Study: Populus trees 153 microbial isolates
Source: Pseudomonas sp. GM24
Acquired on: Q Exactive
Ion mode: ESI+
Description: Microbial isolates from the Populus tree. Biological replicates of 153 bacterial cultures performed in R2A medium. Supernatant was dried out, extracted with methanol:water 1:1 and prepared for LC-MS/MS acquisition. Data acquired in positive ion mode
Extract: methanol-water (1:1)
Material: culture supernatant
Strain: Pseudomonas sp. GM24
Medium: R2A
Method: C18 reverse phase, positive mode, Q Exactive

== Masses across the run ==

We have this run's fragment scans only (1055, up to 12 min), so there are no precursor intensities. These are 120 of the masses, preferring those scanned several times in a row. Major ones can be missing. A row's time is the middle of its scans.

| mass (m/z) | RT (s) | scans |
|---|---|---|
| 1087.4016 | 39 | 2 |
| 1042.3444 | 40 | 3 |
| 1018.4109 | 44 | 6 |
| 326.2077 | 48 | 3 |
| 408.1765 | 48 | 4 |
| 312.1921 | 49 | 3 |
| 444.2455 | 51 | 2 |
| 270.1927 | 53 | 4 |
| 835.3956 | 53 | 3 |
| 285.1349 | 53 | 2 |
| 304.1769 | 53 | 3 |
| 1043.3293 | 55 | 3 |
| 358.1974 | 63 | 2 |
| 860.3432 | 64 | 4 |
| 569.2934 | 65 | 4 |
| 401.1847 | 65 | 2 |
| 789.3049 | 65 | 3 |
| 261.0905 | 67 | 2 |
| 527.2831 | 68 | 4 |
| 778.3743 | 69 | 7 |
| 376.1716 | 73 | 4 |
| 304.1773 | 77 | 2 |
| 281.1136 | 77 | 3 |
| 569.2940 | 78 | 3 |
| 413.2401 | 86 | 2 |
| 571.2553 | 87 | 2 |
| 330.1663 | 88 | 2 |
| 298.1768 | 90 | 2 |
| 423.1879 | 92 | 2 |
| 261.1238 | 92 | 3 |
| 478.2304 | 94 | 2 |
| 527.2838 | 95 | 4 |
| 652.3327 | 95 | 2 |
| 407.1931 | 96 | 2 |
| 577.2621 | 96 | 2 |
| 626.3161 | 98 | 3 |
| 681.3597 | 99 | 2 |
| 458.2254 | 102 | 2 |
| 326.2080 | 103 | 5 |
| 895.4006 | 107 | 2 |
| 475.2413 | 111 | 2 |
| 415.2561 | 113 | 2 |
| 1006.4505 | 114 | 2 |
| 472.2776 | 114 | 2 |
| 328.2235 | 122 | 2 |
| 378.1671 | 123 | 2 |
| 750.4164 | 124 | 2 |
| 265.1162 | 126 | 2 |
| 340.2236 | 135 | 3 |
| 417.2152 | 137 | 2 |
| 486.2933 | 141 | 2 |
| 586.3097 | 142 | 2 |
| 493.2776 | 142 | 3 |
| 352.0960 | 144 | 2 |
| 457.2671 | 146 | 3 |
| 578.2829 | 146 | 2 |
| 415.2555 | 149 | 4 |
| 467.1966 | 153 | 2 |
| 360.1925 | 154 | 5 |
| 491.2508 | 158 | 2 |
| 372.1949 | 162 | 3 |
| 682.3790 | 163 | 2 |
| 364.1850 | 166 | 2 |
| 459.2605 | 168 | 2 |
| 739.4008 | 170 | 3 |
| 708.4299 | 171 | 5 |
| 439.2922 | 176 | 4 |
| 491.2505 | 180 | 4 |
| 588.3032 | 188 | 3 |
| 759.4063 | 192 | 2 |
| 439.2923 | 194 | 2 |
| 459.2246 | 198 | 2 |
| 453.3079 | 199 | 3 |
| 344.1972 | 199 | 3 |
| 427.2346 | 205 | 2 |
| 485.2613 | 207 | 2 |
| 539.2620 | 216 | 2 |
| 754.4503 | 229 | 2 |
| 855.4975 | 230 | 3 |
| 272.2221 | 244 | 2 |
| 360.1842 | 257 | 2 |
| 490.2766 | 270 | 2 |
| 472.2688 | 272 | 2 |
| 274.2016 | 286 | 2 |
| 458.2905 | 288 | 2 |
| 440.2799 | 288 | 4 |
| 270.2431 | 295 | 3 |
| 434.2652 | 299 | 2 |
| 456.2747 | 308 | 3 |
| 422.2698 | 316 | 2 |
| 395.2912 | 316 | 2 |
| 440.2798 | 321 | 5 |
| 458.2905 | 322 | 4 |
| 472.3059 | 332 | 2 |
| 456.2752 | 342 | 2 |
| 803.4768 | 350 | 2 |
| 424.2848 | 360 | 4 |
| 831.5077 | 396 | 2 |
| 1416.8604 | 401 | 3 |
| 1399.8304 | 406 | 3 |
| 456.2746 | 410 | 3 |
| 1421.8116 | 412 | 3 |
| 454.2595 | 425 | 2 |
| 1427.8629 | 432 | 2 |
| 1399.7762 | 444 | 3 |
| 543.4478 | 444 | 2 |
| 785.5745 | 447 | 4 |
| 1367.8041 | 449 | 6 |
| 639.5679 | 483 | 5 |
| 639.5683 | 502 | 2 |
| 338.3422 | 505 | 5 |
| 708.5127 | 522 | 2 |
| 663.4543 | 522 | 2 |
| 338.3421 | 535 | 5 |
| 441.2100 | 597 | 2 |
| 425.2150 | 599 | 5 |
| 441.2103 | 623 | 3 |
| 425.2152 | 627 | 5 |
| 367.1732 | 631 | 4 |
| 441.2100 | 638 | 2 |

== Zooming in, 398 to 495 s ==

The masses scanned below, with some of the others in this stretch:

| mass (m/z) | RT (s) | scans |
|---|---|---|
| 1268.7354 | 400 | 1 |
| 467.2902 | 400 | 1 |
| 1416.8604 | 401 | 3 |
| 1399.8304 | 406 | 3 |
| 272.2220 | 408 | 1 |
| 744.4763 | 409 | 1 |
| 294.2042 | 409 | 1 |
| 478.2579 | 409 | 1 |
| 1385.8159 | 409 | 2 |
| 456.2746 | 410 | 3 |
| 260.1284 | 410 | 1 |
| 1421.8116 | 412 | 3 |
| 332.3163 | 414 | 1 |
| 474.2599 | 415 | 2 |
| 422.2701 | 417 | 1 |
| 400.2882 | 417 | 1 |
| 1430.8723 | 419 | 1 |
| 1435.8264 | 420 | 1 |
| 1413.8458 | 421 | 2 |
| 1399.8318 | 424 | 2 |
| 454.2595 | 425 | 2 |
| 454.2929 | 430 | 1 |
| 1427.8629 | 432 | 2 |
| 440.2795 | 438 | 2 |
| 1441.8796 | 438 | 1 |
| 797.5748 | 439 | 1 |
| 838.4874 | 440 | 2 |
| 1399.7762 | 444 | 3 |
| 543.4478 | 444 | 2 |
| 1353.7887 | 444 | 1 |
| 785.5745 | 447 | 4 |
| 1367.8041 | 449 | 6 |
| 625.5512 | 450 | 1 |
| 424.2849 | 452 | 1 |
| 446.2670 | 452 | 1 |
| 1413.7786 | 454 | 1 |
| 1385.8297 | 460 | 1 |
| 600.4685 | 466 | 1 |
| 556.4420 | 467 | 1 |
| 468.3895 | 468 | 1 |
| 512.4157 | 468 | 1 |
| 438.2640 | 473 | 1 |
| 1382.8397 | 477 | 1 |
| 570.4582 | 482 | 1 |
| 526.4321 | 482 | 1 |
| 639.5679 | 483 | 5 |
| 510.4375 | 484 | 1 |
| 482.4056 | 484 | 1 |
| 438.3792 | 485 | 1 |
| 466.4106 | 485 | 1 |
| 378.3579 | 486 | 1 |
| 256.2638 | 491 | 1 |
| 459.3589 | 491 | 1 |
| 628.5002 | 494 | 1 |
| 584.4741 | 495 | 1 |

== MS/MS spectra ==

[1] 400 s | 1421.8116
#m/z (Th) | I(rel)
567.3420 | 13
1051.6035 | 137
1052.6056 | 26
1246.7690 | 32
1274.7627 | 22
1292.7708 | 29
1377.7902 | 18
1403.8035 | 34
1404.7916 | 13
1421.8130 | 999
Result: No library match. Formula: undetermined. Mass differences fit H2O to 1403.8035, C5H7NO3 to 1292.7708.

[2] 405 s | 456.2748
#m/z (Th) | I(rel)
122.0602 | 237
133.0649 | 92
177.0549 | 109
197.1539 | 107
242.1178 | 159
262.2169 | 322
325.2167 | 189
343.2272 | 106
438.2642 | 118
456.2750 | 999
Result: Ion formula C27H38NO5+; adduct and structure open.
Peak formulas, by exact mass:
- 122.0602: C7H8NO+
- 133.0649: C9H9O+
- 177.0549: C10H9O3+
- 197.1539: C12H21O2+
- 242.1178: C15H16NO2+
- 262.2169: C17H28NO+ loss of C10H10O4
- 325.2167: C22H29O2+ loss of C5H9NO3
- 343.2272: C22H31O3+ loss of C5H7NO2
- 438.2642: C27H36NO4+ loss of H2O
- 456.2750: C27H38NO5+ (precursor)

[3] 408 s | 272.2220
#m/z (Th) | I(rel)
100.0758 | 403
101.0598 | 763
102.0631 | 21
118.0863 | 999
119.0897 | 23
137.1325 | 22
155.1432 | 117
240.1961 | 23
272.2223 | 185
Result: Ion C15H30NO3+, likely [M+H]+ of C15H29NO3; structure open.
Peak formulas, by exact mass:
- 100.0758: C5H10NO+ loss of C10H20O2
- 101.0598: C5H9O2+ loss of C10H21NO
- 118.0863: C5H12NO2+ loss of C10H18O
- 155.1432: C10H19O+ loss of C5H11NO2
- 272.2223: C15H30NO3+ (precursor)

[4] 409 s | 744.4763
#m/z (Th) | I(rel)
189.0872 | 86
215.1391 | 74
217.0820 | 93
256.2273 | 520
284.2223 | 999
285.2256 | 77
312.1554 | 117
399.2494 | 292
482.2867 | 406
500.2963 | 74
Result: Ion C36H66N5O11+, likely [M+H]+ of C36H65N5O11; structure open.
Peak formulas, by exact mass:
- 189.0872: C7H13N2O4+
- 215.1391: C10H19N2O3+
- 217.0820: C8H13N2O5+
- 256.2273: C15H30NO2+
- 284.2223: C16H30NO3+
- 312.1554: C14H22N3O5+
- 399.2494: C20H35N2O6+
- 482.2867: C24H40N3O7+
- 500.2963: C24H42N3O8+

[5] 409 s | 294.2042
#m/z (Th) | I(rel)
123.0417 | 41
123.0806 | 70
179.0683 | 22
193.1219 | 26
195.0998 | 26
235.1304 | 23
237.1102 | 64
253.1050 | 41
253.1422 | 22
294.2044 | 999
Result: Appears at about the same time as scan 3, and together they fit one molecule, C15H29NO3, as [M+H]+ there and [M+Na]+ here. The ion is then C15H29NNaO3+.
Peak formulas, by exact mass:
- 123.0417: C5H8NaO2+ loss of C10H21NO
- 123.0806: C8H11O+
- 179.0683: C8H12NaO3+ loss of C7H17N
- 193.1219: C12H17O2+
- 195.0998: C9H16NaO3+ loss of C6H13N
- 235.1304: C12H20NaO3+ loss of C3H9N
- 294.2044: C15H29NNaO3+ (precursor)

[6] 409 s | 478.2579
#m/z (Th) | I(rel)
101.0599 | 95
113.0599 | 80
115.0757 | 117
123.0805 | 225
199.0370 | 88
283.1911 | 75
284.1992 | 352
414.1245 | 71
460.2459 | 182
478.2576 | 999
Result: Ion formula C27H37NNaO5+; adduct and structure open. Another ion of the same compound would help confirm this.
Peak formulas, by exact mass:
- 101.0599: C5H9O2+
- 113.0599: C6H9O2+
- 115.0757: C6H11O2+
- 123.0805: C8H11O+
- 199.0370: C10H8NaO3+
- 283.1911: C16H27O4+ loss of C11H10NNaO
- 284.1992: C17H27NNaO+ loss of C10H10O4
- 460.2459: C27H35NNaO4+ loss of H2O
- 478.2576: C27H37NNaO5+ (precursor)

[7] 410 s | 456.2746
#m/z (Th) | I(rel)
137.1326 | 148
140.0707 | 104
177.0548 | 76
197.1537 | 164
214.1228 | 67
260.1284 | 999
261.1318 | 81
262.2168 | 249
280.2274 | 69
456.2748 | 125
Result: Ion formula C27H38NO5+; adduct and structure open.
Peak formulas, by exact mass:
- 137.1326: C10H17+
- 140.0707: C7H10NO2+
- 177.0548: C10H9O3+
- 197.1537: C12H21O2+
- 214.1228: C14H16NO+
- 260.1284: C15H18NO3+ loss of C12H20O2
- 262.2168: C17H28NO+ loss of C10H10O4
- 280.2274: C17H30NO2+ loss of C10H8O3
- 456.2748: C27H38NO5+ (precursor)

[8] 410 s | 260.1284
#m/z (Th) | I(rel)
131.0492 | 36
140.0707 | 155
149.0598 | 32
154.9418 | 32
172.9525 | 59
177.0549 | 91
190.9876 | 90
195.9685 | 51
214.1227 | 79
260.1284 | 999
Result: Ion C15H18NO3+, likely [M+H]+ of C15H17NO3; structure open.
Peak formulas, by exact mass:
- 131.0492: C9H7O+ loss of C6H11NO2
- 140.0707: C7H10NO2+ loss of C8H8O
- 149.0598: C9H9O2+ loss of C6H9NO
- 177.0549: C10H9O3+ loss of C5H9N
- 214.1227: C14H16NO+ loss of CH2O2
- 260.1284: C15H18NO3+ (precursor)

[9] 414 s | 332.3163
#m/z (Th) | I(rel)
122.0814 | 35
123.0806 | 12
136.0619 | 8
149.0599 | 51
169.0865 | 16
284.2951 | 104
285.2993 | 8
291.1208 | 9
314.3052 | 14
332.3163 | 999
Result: Ion formula probably C19H42NO3+.
Peak formulas, by exact mass:
- 122.0814: C4H12NO3+
- 123.0806: C8H11O+
- 284.2951: C18H38NO+ loss of CH4O2
- 314.3052: C19H40NO2+ loss of H2O
- 332.3163: C19H42NO3+ (precursor)

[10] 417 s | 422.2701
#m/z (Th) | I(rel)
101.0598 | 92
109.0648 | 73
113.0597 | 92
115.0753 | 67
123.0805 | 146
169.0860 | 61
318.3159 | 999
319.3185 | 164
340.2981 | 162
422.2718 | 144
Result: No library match. Formula: undetermined. Small ions: 123.0805 C8H11O+, 115.0753 C6H11O2+, 113.0597 C6H9O2+, 109.0648 C7H9O+, 101.0598 C5H9O2+.

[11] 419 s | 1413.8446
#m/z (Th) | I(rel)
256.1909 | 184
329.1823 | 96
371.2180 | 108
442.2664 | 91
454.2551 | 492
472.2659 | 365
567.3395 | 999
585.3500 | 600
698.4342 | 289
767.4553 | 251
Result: Ion formula probably C66H117N12O21+. Another ion of the same compound would help confirm this. Some main peaks are unassigned, so the spectrum may be mixed.

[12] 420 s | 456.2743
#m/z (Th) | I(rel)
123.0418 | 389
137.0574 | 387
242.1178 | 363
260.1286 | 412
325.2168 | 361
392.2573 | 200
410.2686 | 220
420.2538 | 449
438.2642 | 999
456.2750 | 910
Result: Ion formula C27H38NO5+; adduct and structure open.
Peak formulas, by exact mass:
- 242.1178: C15H16NO2+
- 260.1286: C15H18NO3+ loss of C12H20O2
- 325.2168: C22H29O2+ loss of C5H9NO3
- 392.2573: C23H36O5+•
- 410.2686: C26H36NO3+ loss of CH2O2
- 420.2538: C27H34NO3+ loss of 2 H2O
- 438.2642: C27H36NO4+ loss of H2O
- 456.2750: C27H38NO5+ (precursor)

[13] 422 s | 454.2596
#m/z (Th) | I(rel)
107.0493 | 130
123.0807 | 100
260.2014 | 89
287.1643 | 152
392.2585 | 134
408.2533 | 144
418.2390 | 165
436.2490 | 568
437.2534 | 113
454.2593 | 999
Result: Ion formula C27H36NO5+; adduct and structure open.
Peak formulas, by exact mass:
- 107.0493: C7H7O+
- 123.0807: C8H11O+
- 260.2014: C17H26NO+ loss of C10H10O4
- 287.1643: C18H23O3+ loss of C9H13NO2
- 392.2585: C26H34NO2+ loss of CH2O3
- 408.2533: C26H34NO3+ loss of CH2O2
- 418.2390: C27H32NO3+ loss of 2 H2O
- 436.2490: C27H34NO4+ loss of H2O
- 454.2593: C27H36NO5+ (precursor)

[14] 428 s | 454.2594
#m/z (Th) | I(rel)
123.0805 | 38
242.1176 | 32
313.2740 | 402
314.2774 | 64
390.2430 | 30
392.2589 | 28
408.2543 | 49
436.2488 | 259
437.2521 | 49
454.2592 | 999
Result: Ion formula probably C27H36NO5+. A better scan would help confirm this.

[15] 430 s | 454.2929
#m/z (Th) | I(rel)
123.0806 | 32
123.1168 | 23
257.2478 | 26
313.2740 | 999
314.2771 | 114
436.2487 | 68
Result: LPE 16:0, C21H44NO7P, [M+H]+; lysophosphatidylethanolamine by its class-specific fragments.
Peak formulas, by exact mass:
- 313.2740: C19H37O3+ loss of C2H8NO4P

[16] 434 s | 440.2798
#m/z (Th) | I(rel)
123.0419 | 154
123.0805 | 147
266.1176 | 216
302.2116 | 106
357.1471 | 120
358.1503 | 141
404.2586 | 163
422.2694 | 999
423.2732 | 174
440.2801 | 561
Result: Ion formula C27H38NO4+; adduct and structure open.
Peak formulas, by exact mass:
- 123.0805: C8H11O+
- 266.1176: C17H16NO2+ loss of C10H22O2
- 302.2116: C19H28NO2+ loss of C8H10O2
- 404.2586: C27H34NO2+ loss of 2 H2O
- 422.2694: C27H36NO3+ loss of H2O
- 440.2801: C27H38NO4+ (precursor)

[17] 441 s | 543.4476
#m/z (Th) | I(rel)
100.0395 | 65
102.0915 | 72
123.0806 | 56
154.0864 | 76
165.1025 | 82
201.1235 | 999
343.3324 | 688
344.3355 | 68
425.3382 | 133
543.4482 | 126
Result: Ion C29H59N4O5+, likely [M+H]+ of C29H58N4O5; structure open.
Peak formulas, by exact mass:
- 100.0395: C4H6NO2+
- 102.0915: C5H12NO+
- 123.0806: C8H11O+
- 154.0864: C8H12NO2+
- 165.1025: C9H13N2O+
- 201.1235: C9H17N2O3+
- 343.3324: C20H43N2O2+
- 425.3382: C24H45N2O4+ loss of C5H14N2O
- 543.4482: C29H59N4O5+ (precursor)
Ranked candidates for C29H58N4O5 [M+H]+:
- 0.15 CC(C)CCCCCCCCCCCC(=O)N(O)CCCCCNC(=O)CCC(=O)N(O)CCCCCN (in silico)
- 0.03 CCCCCCCCCCCCCCC(=O)N(O)CCCCCNC(=O)CCC(=O)N(O)CCCCCN (in silico)
- 0.82 other

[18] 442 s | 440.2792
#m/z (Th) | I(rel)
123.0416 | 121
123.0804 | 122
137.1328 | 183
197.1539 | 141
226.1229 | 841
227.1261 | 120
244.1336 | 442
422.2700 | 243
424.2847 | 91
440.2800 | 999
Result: Ion formula probably C27H38NO4+.
Peak formulas, by exact mass:
- 123.0804: C8H11O+
- 137.1328: C10H17+
- 197.1539: C12H21O2+
- 226.1229: C15H16NO+
- 244.1336: C15H18NO2+ loss of C12H20O2
- 422.2700: C27H36NO3+ loss of H2O
- 440.2800: C27H38NO4+ (precursor)

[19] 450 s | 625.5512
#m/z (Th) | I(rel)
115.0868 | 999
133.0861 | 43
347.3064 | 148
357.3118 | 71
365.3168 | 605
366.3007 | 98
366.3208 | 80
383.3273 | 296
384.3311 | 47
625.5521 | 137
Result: Ion C37H73N2O5+, likely [M+H]+ of C37H72N2O5; structure open. Likely class: Carboxylic acids and derivatives.
Peak formulas, by exact mass:
- 115.0868: C5H11N2O+
- 357.3118: C20H41N2O3+
- 365.3168: C22H41N2O2+
- 366.3007: C22H40NO3+
- 383.3273: C22H43N2O3+
- 625.5521: C37H73N2O5+ (precursor)
Ranked candidates for C37H72N2O5 [M+H]+:
- 0.13 Ornithine-containing lipid, CC(C)CCCCCCCCCCCC(=O)OC(CCCCCCCCCCCC(C)C)CC(=O)NC(CCCN)C(=O)O
- 0.87 other

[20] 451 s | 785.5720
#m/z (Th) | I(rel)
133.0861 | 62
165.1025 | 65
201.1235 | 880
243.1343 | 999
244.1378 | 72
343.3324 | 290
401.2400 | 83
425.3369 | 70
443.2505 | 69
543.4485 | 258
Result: Ion C40H77N6O9+, likely [M+H]+ of C40H76N6O9; structure open.
Peak formulas, by exact mass:
- 165.1025: C9H13N2O+
- 201.1235: C9H17N2O3+
- 243.1343: C11H19N2O4+
- 343.3324: C20H43N2O2+
- 401.2400: C18H33N4O6+
- 425.3369: C24H45N2O4+
- 443.2505: C20H35N4O7+
- 543.4485: C29H59N4O5+

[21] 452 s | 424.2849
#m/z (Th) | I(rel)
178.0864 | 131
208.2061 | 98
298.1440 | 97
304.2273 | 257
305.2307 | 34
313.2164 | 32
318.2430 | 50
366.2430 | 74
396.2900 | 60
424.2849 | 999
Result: Ion formula probably C27H38NO3+.
Peak formulas, by exact mass:
- 178.0864: C10H12NO2+
- 208.2061: C14H26N+
- 298.1440: C18H20NO3+ loss of C9H18
- 304.2273: C19H30NO2+ loss of C8H8O
- 313.2164: C21H29O2+ loss of C6H9NO
- 318.2430: C20H32NO2+ loss of C7H6O
- 366.2430: C24H32NO2+ loss of C3H6O
- 396.2900: C26H38NO2+ loss of CO
- 424.2849: C27H38NO3+ (precursor)

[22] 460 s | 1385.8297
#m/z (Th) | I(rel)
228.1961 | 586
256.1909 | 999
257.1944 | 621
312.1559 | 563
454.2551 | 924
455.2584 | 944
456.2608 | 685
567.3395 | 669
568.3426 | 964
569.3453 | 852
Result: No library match. Formula: undetermined.

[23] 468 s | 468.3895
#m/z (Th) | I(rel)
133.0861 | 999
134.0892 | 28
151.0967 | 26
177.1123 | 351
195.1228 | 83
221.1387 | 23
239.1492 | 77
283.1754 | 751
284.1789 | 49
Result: Ion C24H54NO7+, likely [M+NH4]+ of C24H50O7; structure open. Likely class: Organooxygen compounds.
Peak formulas, by exact mass:
- 195.1228: C8H19O5+
- 239.1492: C10H23O6+
- 283.1754: C12H27O7+ loss of C12H27N

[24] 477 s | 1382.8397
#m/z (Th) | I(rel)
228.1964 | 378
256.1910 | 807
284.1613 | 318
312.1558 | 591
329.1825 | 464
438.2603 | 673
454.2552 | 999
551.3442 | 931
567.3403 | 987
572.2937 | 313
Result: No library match. Formula: undetermined.

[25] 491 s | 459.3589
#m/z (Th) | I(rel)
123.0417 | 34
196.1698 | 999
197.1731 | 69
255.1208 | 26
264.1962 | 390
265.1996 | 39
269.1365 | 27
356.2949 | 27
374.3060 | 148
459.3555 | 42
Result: Ion formula probably C28H47N2O3+.
Peak formulas, by exact mass:
- 196.1698: C12H22NO+
- 264.1962: C16H26NO2+ loss of C12H21NO
- 374.3060: C24H40NO2+ loss of C4H7NO
- 459.3555: C28H47N2O3+ (precursor)

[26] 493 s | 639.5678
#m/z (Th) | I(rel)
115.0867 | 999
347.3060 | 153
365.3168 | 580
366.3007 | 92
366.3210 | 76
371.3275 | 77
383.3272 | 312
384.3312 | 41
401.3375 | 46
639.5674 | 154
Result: Tentatively CCCCCCCCCCCCCC(=O)OC(CCCCCCCCCC)CCCCCCCC(=O)NC(CCCN)C(=O)O or a related isomer (C38H74N2O5, [M+H]+). Likely class: Carboxylic acids and derivatives.
Peak formulas, by exact mass:
- 115.0867: C5H11N2O+
- 347.3060: C22H39N2O+
- 365.3168: C22H41N2O2+
- 366.3007: C22H40NO3+
- 371.3275: C21H43N2O3+
- 383.3272: C22H43N2O3+
- 401.3375: C22H45N2O4+
- 639.5674: C38H75N2O5+ (precursor)

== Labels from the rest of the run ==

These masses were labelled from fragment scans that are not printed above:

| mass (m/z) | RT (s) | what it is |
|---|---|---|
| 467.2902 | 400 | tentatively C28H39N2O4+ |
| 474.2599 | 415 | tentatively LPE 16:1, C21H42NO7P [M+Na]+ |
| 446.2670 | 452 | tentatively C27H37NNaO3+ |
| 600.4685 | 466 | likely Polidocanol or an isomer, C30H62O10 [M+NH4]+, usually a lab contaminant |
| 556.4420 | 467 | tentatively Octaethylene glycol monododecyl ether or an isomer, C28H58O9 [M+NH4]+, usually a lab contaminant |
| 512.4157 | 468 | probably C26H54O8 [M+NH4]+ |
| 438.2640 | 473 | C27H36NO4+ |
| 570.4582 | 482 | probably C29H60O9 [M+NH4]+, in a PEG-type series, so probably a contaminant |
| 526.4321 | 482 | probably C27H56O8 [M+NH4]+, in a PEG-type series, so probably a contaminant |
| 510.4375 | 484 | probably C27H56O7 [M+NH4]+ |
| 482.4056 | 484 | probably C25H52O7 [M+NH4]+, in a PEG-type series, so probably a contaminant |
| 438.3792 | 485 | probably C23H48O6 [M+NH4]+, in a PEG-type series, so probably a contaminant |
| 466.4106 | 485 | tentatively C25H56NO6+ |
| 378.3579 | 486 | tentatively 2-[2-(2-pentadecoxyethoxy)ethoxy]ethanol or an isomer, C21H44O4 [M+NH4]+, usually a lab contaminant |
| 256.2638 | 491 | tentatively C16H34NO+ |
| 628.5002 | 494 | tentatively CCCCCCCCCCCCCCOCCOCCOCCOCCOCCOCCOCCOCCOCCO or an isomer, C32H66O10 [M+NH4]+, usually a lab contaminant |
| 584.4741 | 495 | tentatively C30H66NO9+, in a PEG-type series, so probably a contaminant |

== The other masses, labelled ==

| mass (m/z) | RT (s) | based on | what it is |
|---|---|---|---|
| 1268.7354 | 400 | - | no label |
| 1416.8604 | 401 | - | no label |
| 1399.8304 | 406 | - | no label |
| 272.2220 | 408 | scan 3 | probably C15H29NO3 [M+H]+ |
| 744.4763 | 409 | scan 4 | probably C36H65N5O11 [M+H]+ |
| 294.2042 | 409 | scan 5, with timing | probably [M+Na]+ of the molecule that gives 272.2220 (C15H29NO3) |
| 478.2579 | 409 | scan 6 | probably C27H37NNaO5+ |
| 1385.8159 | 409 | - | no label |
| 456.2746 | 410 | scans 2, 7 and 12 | C27H38NO5+ |
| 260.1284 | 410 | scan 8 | probably C15H17NO3 [M+H]+ |
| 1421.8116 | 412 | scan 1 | no label |
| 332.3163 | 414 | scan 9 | tentatively C19H42NO3+ |
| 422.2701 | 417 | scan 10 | no label |
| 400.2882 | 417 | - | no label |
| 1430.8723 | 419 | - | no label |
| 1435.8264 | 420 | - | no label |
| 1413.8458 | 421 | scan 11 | tentatively C66H117N12O21+ (the spectrum may be mixed) |
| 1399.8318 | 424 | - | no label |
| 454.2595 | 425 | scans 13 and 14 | C27H36NO5+ |
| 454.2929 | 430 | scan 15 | LPE 16:0, C21H44NO7P [M+H]+ |
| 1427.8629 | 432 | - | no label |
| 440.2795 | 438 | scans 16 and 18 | C27H38NO4+ |
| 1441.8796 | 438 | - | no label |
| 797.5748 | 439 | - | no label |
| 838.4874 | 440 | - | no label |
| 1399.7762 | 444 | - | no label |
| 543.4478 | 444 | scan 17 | probably C29H58N4O5 [M+H]+ |
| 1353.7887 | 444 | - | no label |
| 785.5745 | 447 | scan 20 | probably C40H76N6O9 [M+H]+ |
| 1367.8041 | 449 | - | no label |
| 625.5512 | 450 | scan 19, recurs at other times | probably C37H72N2O5 [M+H]+ (perhaps background, or a peak's tail) |
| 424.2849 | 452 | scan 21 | tentatively C27H38NO3+ |
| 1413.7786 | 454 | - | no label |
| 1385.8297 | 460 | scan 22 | no label |
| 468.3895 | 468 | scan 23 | probably C24H50O7 [M+NH4]+ |
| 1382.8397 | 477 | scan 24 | no label |
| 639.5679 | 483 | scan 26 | tentatively CCCCCCCCCCCCCC(=O)OC(CCCCCCCCCC)CCCCCCCC(=O)NC(CCCN)C(=O)O or an isomer, C38H74N2O5 [M+H]+ |
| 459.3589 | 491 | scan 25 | tentatively C28H47N2O3+ |

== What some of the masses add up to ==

- At 408 s, 2 masses probably come from one molecule, C15H29NO3: 272.2220 [M+H]+ and 294.2042 [M+Na]+.